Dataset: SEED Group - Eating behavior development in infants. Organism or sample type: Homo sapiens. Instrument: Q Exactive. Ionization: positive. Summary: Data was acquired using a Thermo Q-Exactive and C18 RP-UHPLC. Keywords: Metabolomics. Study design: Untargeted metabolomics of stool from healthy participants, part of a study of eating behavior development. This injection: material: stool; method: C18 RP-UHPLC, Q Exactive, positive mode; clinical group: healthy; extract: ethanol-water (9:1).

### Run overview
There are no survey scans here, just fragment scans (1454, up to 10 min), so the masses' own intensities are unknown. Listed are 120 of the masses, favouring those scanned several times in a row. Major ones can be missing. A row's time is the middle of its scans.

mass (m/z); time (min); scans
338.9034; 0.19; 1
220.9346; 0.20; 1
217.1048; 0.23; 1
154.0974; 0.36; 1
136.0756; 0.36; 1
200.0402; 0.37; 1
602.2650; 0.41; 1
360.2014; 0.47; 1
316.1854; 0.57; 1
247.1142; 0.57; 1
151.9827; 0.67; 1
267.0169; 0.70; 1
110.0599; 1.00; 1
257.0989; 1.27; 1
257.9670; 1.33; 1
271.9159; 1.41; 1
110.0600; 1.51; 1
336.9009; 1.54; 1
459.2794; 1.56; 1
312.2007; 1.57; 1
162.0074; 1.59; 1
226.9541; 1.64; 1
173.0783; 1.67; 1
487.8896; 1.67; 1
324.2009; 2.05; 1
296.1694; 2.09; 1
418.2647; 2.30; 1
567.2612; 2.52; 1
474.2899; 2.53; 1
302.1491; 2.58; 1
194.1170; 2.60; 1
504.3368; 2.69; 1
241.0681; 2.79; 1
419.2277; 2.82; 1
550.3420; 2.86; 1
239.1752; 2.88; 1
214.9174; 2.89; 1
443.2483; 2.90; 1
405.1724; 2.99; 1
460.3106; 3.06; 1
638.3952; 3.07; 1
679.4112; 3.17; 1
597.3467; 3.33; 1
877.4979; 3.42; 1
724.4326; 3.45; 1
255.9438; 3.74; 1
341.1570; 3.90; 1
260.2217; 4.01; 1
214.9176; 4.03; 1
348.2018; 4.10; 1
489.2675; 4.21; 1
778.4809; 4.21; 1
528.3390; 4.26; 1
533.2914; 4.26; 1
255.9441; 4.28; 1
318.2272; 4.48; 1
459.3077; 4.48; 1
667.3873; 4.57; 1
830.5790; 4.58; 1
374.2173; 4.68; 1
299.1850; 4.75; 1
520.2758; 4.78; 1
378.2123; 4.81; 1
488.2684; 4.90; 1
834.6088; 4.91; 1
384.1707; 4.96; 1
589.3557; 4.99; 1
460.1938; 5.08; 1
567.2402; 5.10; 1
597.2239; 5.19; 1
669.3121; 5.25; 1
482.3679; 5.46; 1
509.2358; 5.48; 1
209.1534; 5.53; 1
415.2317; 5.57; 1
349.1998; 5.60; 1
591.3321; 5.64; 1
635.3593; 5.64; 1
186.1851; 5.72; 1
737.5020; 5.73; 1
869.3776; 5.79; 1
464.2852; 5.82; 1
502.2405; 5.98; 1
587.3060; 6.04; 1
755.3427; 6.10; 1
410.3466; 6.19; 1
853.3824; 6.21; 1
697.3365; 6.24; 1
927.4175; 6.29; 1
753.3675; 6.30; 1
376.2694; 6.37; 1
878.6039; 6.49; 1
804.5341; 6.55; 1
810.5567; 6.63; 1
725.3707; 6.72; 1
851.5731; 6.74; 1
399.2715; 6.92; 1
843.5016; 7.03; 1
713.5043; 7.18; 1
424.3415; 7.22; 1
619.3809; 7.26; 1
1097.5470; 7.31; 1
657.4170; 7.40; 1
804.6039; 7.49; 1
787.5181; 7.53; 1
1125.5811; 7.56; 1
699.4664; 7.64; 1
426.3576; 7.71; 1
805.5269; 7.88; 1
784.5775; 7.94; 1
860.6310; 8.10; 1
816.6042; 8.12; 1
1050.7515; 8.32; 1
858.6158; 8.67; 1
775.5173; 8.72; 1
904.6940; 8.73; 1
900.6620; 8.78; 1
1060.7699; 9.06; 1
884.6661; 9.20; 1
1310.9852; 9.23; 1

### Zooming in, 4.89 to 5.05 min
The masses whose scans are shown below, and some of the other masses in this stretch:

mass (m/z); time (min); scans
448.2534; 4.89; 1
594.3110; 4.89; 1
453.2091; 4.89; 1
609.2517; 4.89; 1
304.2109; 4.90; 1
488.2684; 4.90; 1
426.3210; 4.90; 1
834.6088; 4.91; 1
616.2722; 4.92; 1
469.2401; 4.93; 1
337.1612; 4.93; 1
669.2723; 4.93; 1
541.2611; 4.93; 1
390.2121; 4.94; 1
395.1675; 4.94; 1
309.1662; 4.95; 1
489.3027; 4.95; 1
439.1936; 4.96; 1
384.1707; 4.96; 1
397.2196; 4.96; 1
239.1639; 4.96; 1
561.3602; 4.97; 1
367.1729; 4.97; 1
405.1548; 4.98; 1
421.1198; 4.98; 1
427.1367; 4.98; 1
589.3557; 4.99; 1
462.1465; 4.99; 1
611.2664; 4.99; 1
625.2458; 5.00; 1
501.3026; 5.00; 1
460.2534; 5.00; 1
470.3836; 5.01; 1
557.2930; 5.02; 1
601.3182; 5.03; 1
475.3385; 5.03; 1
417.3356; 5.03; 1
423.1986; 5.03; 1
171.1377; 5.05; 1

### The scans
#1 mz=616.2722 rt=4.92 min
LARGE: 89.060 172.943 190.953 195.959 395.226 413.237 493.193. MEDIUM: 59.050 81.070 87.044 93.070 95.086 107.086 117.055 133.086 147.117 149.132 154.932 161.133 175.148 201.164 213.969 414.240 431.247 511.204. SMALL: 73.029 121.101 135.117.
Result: Low-mass fragments fit 161.133 C12H17+, 149.132 C11H17+, 147.117 C11H15+, 135.117 C10H15+, 121.101 C9H13+, 117.055 C5H9O3+, 107.086 C8H11+, 95.086 C7H11+, 93.070 C7H9+, 89.060 C4H9O2+, 87.044 C4H7O2+, 81.070 C6H9+, 73.029 C3H5O2+, 59.050 C3H7O+.

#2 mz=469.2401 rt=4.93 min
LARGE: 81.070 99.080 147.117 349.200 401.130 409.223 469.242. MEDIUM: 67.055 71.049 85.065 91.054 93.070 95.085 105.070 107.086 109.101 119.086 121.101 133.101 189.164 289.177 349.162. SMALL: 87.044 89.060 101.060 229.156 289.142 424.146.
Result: Losses from the precursor: C6H12O6 to 289.177. Low-mass fragments fit 147.117 C11H15+, 121.101 C9H13+, 119.086 C9H11+, 109.101 C8H13+, 107.086 C8H11+, 105.070 C8H9+, 101.060 C5H9O2+, 95.085 C7H11+, 93.070 C7H9+, 91.054 C7H7+, 89.060 C4H9O2+, 87.044 C4H7O2+, 85.065 C5H9O+, 81.070 C6H9+, 71.049 C4H7O+, 67.055 C5H7+. Formula candidates: C22H38NaO9+ 0.16; C24H37O9+ 0.09.

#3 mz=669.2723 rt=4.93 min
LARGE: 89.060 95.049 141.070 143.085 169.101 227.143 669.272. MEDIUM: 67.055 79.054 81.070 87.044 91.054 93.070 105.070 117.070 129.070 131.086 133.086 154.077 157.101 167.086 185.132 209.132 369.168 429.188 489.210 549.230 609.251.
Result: Ion formula probably C30H46NaO15+. This ion alone may not settle the call. Estimated probability 0.67.
Annotated peaks:
  669.272: C30H46NaO15+ (precursor)
  609.251: C28H42NaO13+ loss of C2H4O2
  549.230: C26H38NaO11+
  489.210: C24H34NaO9+
  429.188: C22H30NaO7+
  369.168: C20H26NaO5+
  227.143: C16H19O+
  209.132: C16H17+
  185.132: C14H17+
  169.101: C13H13+
  167.086: C13H11+
  157.101: C12H13+
  154.077: C12H10+•
  143.085: C11H11+
  141.070: C11H9+
  131.086: C10H11+
  129.070: C10H9+
  117.070: C9H9+
  105.070: C8H9+
  95.049: C6H7O+
  93.070: C7H9+
  91.054: C7H7+
  89.060: C4H9O2+
  87.044: C4H7O2+
  81.070: C6H9+
  79.054: C6H7+
  67.055: C5H7+

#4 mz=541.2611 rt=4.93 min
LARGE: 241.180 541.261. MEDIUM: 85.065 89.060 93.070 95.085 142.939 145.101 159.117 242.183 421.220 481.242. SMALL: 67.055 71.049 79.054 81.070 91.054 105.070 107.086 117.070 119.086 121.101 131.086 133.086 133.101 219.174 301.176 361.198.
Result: Ion formula probably C27H41O11+. A better scan would help confirm this. Estimated probability 0.63.
Annotated peaks:
  541.261: C27H41O11+ (precursor)
  481.242: C25H37O9+ loss of C2H4O2
  421.220: C23H33O7+
  241.180: C14H25O3+
  219.174: C15H23O+
  159.117: C12H15+
  145.101: C11H13+
  131.086: C10H11+
  121.101: C9H13+
  119.086: C9H11+
  117.070: C9H9+
  107.086: C8H11+
  105.070: C8H9+
  95.085: C7H11+
  93.070: C7H9+
  91.054: C7H7+
  89.060: C4H9O2+
  85.065: C5H9O+
  81.070: C6H9+
  79.054: C6H7+
  71.049: C4H7O+
  67.055: C5H7+

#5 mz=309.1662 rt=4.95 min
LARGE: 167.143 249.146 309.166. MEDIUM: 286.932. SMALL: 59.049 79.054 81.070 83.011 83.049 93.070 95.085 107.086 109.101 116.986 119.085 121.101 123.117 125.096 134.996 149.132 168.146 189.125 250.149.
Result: Ion formula probably C15H26NaO5+. A better scan would help confirm this. Estimated probability 0.69.
Annotated peaks:
  309.166: C15H26NaO5+ (precursor)
  249.146: C13H22NaO3+ loss of C2H4O2
  189.125: C11H18NaO+
  167.143: C11H19O+
  149.132: C11H17+
  125.096: C8H13O+
  123.117: C9H15+
  121.101: C9H13+
  119.085: C9H11+
  109.101: C8H13+
  107.086: C8H11+
  95.085: C7H11+
  93.070: C7H9+
  83.049: C5H7O+
  83.011: C2H4NaO2+
  81.070: C6H9+
  79.054: C6H7+
  59.049: C3H7O+

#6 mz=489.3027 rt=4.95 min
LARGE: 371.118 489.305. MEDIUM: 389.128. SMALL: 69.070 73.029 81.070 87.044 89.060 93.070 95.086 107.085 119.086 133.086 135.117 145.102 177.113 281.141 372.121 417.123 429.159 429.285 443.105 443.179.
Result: Low-mass fragments fit 145.102 C11H13+, 107.085 C8H11+, 95.086 C7H11+, 89.060 C4H9O2+, 87.044 C4H7O2+, 81.070 C6H9+, 73.029 C3H5O2+, 69.070 C5H9+.

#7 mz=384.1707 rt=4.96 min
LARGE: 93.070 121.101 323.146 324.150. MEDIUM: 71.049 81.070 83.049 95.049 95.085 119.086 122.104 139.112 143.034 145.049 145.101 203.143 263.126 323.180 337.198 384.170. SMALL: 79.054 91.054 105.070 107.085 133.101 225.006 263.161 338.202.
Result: Ion formula probably C17H28NaO8+. What was isolated is the M+1 isotope of that ion. Estimated probability 0.72.

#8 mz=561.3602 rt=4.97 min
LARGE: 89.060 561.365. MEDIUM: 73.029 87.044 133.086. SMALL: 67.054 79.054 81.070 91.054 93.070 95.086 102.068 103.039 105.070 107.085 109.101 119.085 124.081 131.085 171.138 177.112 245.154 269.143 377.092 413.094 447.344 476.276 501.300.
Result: Low-mass fragments fit 131.085 C10H11+, 119.085 C9H11+, 107.085 C8H11+, 105.070 C8H9+, 95.086 C7H11+, 93.070 C7H9+, 91.054 C7H7+, 89.060 C4H9O2+, 87.044 C4H7O2+, 81.070 C6H9+, 79.054 C6H7+, 73.029 C3H5O2+, 67.054 C5H7+. Formula candidates: C29H53O10+ 0.11.

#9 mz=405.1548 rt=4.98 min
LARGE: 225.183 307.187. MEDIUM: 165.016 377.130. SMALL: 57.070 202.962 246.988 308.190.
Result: Likely formula C16H30O8S ([M+Na]+, ion C16H30NaO8S+). Estimated probability 0.96.
Ranked candidates for C16H30O8S [M+Na]+:
  4-(2-decoxyethoxy)-4-oxo-3-sulfobutanoic acid, CCCCCCCCCCOCCOC(=O)C(CC(=O)O)S(=O)(=O)O: 24%
  CCCCCCCCCCOCCOC(=O)CC(C(=O)O)S(=O)(=O)O (in silico): 13%
  not listed: 63%
Annotated peaks:
  307.187: C16H28NaO4+ loss of H2O4S
  246.988: C6H8NaO7S+
  225.183: C12H26NaO2+
  202.962: C4H4NaO6S+
  57.070: C4H9+

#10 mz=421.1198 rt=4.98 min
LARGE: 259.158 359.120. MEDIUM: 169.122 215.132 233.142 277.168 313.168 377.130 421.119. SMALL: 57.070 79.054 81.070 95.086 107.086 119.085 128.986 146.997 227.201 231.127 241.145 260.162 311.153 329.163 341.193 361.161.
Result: Losses from the precursor: CO2 to 377.130. Low-mass fragments fit 119.085 C9H11+, 95.086 C7H11+, 81.070 C6H9+, 57.070 C4H9+.

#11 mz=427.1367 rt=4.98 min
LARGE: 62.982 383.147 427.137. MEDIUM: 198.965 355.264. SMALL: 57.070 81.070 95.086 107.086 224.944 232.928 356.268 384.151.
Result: Appears at about the same time as scan 9, and the two masses fit one molecule, C16H30O8S, as [M+Na]+ there and [M+2Na-H]+ here. Going by this scan only: Losses from the precursor: CO2 to 383.147. Low-mass fragments fit 107.086 C8H11+.

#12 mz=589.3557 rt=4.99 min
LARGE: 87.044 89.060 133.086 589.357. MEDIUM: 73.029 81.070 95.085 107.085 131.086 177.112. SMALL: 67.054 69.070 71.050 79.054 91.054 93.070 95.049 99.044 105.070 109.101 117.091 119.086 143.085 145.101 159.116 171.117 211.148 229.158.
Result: Low-mass fragments fit 171.117 C13H15+, 159.116 C12H15+, 143.085 C11H11+, 131.086 C10H11+, 119.086 C9H11+, 109.101 C8H13+, 107.085 C8H11+, 105.070 C8H9+, 95.085 C7H11+, 93.070 C7H9+, 91.054 C7H7+, 89.060 C4H9O2+, 87.044 C4H7O2+, 81.070 C6H9+, 79.054 C6H7+, 73.029 C3H5O2+, 69.070 C5H9+, 67.054 C5H7+. Formula candidates: C30H53O11+ 0.23.

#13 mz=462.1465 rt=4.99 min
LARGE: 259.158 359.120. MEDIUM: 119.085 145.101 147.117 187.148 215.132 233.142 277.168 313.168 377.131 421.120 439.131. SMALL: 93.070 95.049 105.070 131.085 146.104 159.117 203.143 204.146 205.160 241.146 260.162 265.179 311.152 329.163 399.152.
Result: Low-mass fragments fit 147.117 C11H15+, 145.101 C11H13+, 131.085 C10H11+, 119.085 C9H11+, 105.070 C8H9+.

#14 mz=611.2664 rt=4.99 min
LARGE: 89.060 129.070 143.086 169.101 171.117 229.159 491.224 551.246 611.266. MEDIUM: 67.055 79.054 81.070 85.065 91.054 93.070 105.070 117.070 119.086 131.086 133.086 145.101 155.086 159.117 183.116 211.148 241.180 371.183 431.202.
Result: Ion formula probably C28H44NaO13+. Estimated probability 0.59.
Annotated peaks:
  611.266: C28H44NaO13+ (precursor)
  551.246: C26H40NaO11+ loss of C2H4O2
  491.224: C24H36NaO9+
  431.202: C22H32NaO7+
  371.183: C20H28NaO5+
  241.180: C14H25O3+
  229.159: C16H21O+
  211.148: C16H19+
  183.116: C14H15+
  171.117: C13H15+
  169.101: C13H13+
  159.117: C12H15+
  155.086: C12H11+
  145.101: C11H13+
  143.086: C11H11+
  131.086: C10H11+
  129.070: C10H9+
  119.086: C9H11+
  117.070: C9H9+
  105.070: C8H9+
  93.070: C7H9+
  91.054: C7H7+
  89.060: C4H9O2+
  85.065: C5H9O+
  81.070: C6H9+
  79.054: C6H7+
  67.055: C5H7+

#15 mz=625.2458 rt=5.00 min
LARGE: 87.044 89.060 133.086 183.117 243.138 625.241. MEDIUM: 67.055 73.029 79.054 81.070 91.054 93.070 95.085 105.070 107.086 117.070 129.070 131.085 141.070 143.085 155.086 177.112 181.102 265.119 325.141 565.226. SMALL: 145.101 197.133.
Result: Losses from the precursor: C2H4O2 to 565.226. Low-mass fragments fit 155.086 C12H11+, 145.101 C11H13+, 143.085 C11H11+, 141.070 C11H9+, 131.085 C10H11+, 129.070 C10H9+, 117.070 C9H9+, 107.086 C8H11+, 105.070 C8H9+, 95.085 C7H11+, 93.070 C7H9+, 91.054 C7H7+, 89.060 C4H9O2+, 87.044 C4H7O2+, 81.070 C6H9+, 79.054 C6H7+, 73.029 C3H5O2+, 67.055 C5H7+. Formula candidates: C28H42NaO14+ 0.23.

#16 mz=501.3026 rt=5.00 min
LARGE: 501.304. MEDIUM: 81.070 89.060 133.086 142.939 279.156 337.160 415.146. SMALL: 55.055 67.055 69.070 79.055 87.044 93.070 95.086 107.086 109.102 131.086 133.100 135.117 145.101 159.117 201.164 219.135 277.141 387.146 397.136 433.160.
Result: Low-mass fragments fit 159.117 C12H15+, 145.101 C11H13+, 135.117 C10H15+, 131.086 C10H11+, 109.102 C8H13+, 107.086 C8H11+, 95.086 C7H11+, 93.070 C7H9+, 89.060 C4H9O2+, 87.044 C4H7O2+, 81.070 C6H9+, 79.055 C6H7+, 69.070 C5H9+, 67.055 C5H7+, 55.055 C4H7+.

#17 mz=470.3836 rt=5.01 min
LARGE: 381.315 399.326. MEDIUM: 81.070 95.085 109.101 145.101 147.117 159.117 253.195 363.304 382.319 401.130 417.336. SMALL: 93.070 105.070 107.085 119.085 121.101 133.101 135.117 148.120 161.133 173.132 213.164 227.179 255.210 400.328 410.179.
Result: Likely formula C27H48O5 ([M+NH4]+, ion C27H52NO5+). Estimated probability 0.99. Class: Steroids and steroid derivatives.
Ranked candidates for C27H48O5 [M+NH4]+:
  5beta-Bufol, CC(CCCC(C)(O)CO)C1CCC2C3C(O)CC4CC(O)CCC4(C)C3CC(O)C12C: 26%
  5b-Cholestane-3a,7a,12a,24,25-pentol, CC(CCC(O)C(C)(C)O)C1CCC2C3C(O)CC4CC(O)CCC4(C)C3CC(O)C12C: 7%
  5b-Cholestane-3a,7a,12a,23R,25-pentol, CC(CC(O)CC(C)(C)O)C1CCC2C3C(O)CC4CC(O)CCC4(C)C3CC(O)C12C: 4%
  not listed: 63%
Annotated peaks:
  417.336: C27H45O3+ loss of 2 H2O + NH3
  399.326: C27H43O2+
  381.315: C27H41O+
  255.210: C19H27+
  253.195: C19H25+
  227.179: C17H23+
  213.164: C16H21+
  173.132: C13H17+
  161.133: C12H17+
  159.117: C12H15+
  147.117: C11H15+
  145.101: C11H13+
  135.117: C10H15+
  121.101: C9H13+
  119.085: C9H11+
  109.101: C8H13+
  107.085: C8H11+
  105.070: C8H9+
  95.085: C7H11+
  93.070: C7H9+
  81.070: C6H9+

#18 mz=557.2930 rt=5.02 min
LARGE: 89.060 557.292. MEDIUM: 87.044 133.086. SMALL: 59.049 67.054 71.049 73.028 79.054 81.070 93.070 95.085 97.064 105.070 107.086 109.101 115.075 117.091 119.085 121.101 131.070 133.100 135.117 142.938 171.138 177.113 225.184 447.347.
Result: Ion formula probably C26H46NaO11+. This ion alone may not settle the call. Estimated probability 0.68.
Annotated peaks:
  557.292: C26H46NaO11+ (precursor)
  225.184: C14H25O2+
  177.113: C8H17O4+
  171.138: C10H19O2+
  135.117: C10H15+
  131.070: C6H11O3+
  121.101: C9H13+
  119.085: C9H11+
  117.091: C6H13O2+
  115.075: C6H11O2+
  109.101: C8H13+
  107.086: C8H11+
  105.070: C8H9+
  97.064: C6H9O+
  95.085: C7H11+
  93.070: C7H9+
  89.060: C4H9O2+
  87.044: C4H7O2+
  81.070: C6H9+
  79.054: C6H7+
  73.028: C3H5O2+
  71.049: C4H7O+
  67.054: C5H7+
  59.049: C3H7O+

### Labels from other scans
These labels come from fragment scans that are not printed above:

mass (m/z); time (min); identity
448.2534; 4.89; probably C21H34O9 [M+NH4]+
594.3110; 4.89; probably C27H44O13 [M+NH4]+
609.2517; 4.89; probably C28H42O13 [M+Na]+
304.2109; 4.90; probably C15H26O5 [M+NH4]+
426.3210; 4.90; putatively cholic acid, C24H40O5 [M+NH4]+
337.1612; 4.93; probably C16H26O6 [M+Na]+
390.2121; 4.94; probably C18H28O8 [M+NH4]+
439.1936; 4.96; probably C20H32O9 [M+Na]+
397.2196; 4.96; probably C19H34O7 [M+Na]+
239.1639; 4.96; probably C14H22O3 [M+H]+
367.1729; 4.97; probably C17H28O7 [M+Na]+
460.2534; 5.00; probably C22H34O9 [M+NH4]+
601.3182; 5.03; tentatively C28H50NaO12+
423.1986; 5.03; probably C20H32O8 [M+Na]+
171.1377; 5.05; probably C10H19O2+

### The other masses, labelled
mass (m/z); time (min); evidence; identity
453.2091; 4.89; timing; probably [M+Na]+ of the molecule that gives 448.2534 (C21H34O9)
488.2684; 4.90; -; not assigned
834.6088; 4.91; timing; probably [2M+NH4]+ of the molecule that gives 426.3210 (putatively cholic acid)
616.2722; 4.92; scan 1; not assigned
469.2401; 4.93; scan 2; not assigned
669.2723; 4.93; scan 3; tentatively C30H46NaO15+
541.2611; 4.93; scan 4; tentatively C27H41O11+
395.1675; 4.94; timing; probably [M+Na]+ of the molecule that gives 390.2121 (C18H28O8)
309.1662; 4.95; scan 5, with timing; probably [M+Na]+ of the molecule that gives 304.2109 (C15H26O5)
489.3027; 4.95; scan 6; not assigned
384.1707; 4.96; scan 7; perhaps an isotope peak of C17H28NaO8+
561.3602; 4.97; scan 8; not assigned
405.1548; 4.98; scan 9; probably C16H30O8S [M+Na]+
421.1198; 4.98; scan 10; not assigned
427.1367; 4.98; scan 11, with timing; probably [M+2Na-H]+ of the molecule that gives 405.1548 (C16H30O8S)
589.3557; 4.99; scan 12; not assigned
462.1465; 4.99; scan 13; not assigned
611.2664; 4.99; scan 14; tentatively C28H44NaO13+
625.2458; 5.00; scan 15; not assigned
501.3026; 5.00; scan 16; not assigned
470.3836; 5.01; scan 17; probably C27H48O5 [M+NH4]+
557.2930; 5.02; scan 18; tentatively C26H46NaO11+
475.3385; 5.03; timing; probably [M+Na]+ of the molecule that gives 470.3836 (C27H48O5)
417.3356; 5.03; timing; probably [M+H-2H2O]+ of the molecule that gives 470.3836 (C27H48O5)

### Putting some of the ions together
- At 4.89 min, 2 masses probably come from one molecule, C21H34O9: 448.2534 [M+NH4]+ and 453.2091 [M+Na]+.
- At 4.90 min, 2 masses probably come from one molecule, C15H26O5: 304.2109 [M+NH4]+ and 309.1662 [M+Na]+.
- At 4.90 min, 2 masses probably come from one molecule, putatively cholic acid (C24H40O5): 426.3210 [M+NH4]+ and 834.6088 [2M+NH4]+.
- At 4.94 min, 2 masses probably come from one molecule, C18H28O8: 390.2121 [M+NH4]+ and 395.1675 [M+Na]+.
- At 4.98 min, 2 masses probably come from one molecule, C16H30O8S: 405.1548 [M+Na]+ and 427.1367 [M+2Na-H]+.
- At 5.01 min, 3 masses probably come from one molecule, C27H48O5: 470.3836 [M+NH4]+, 475.3385 [M+Na]+ and 417.3356 [M+H-2H2O]+.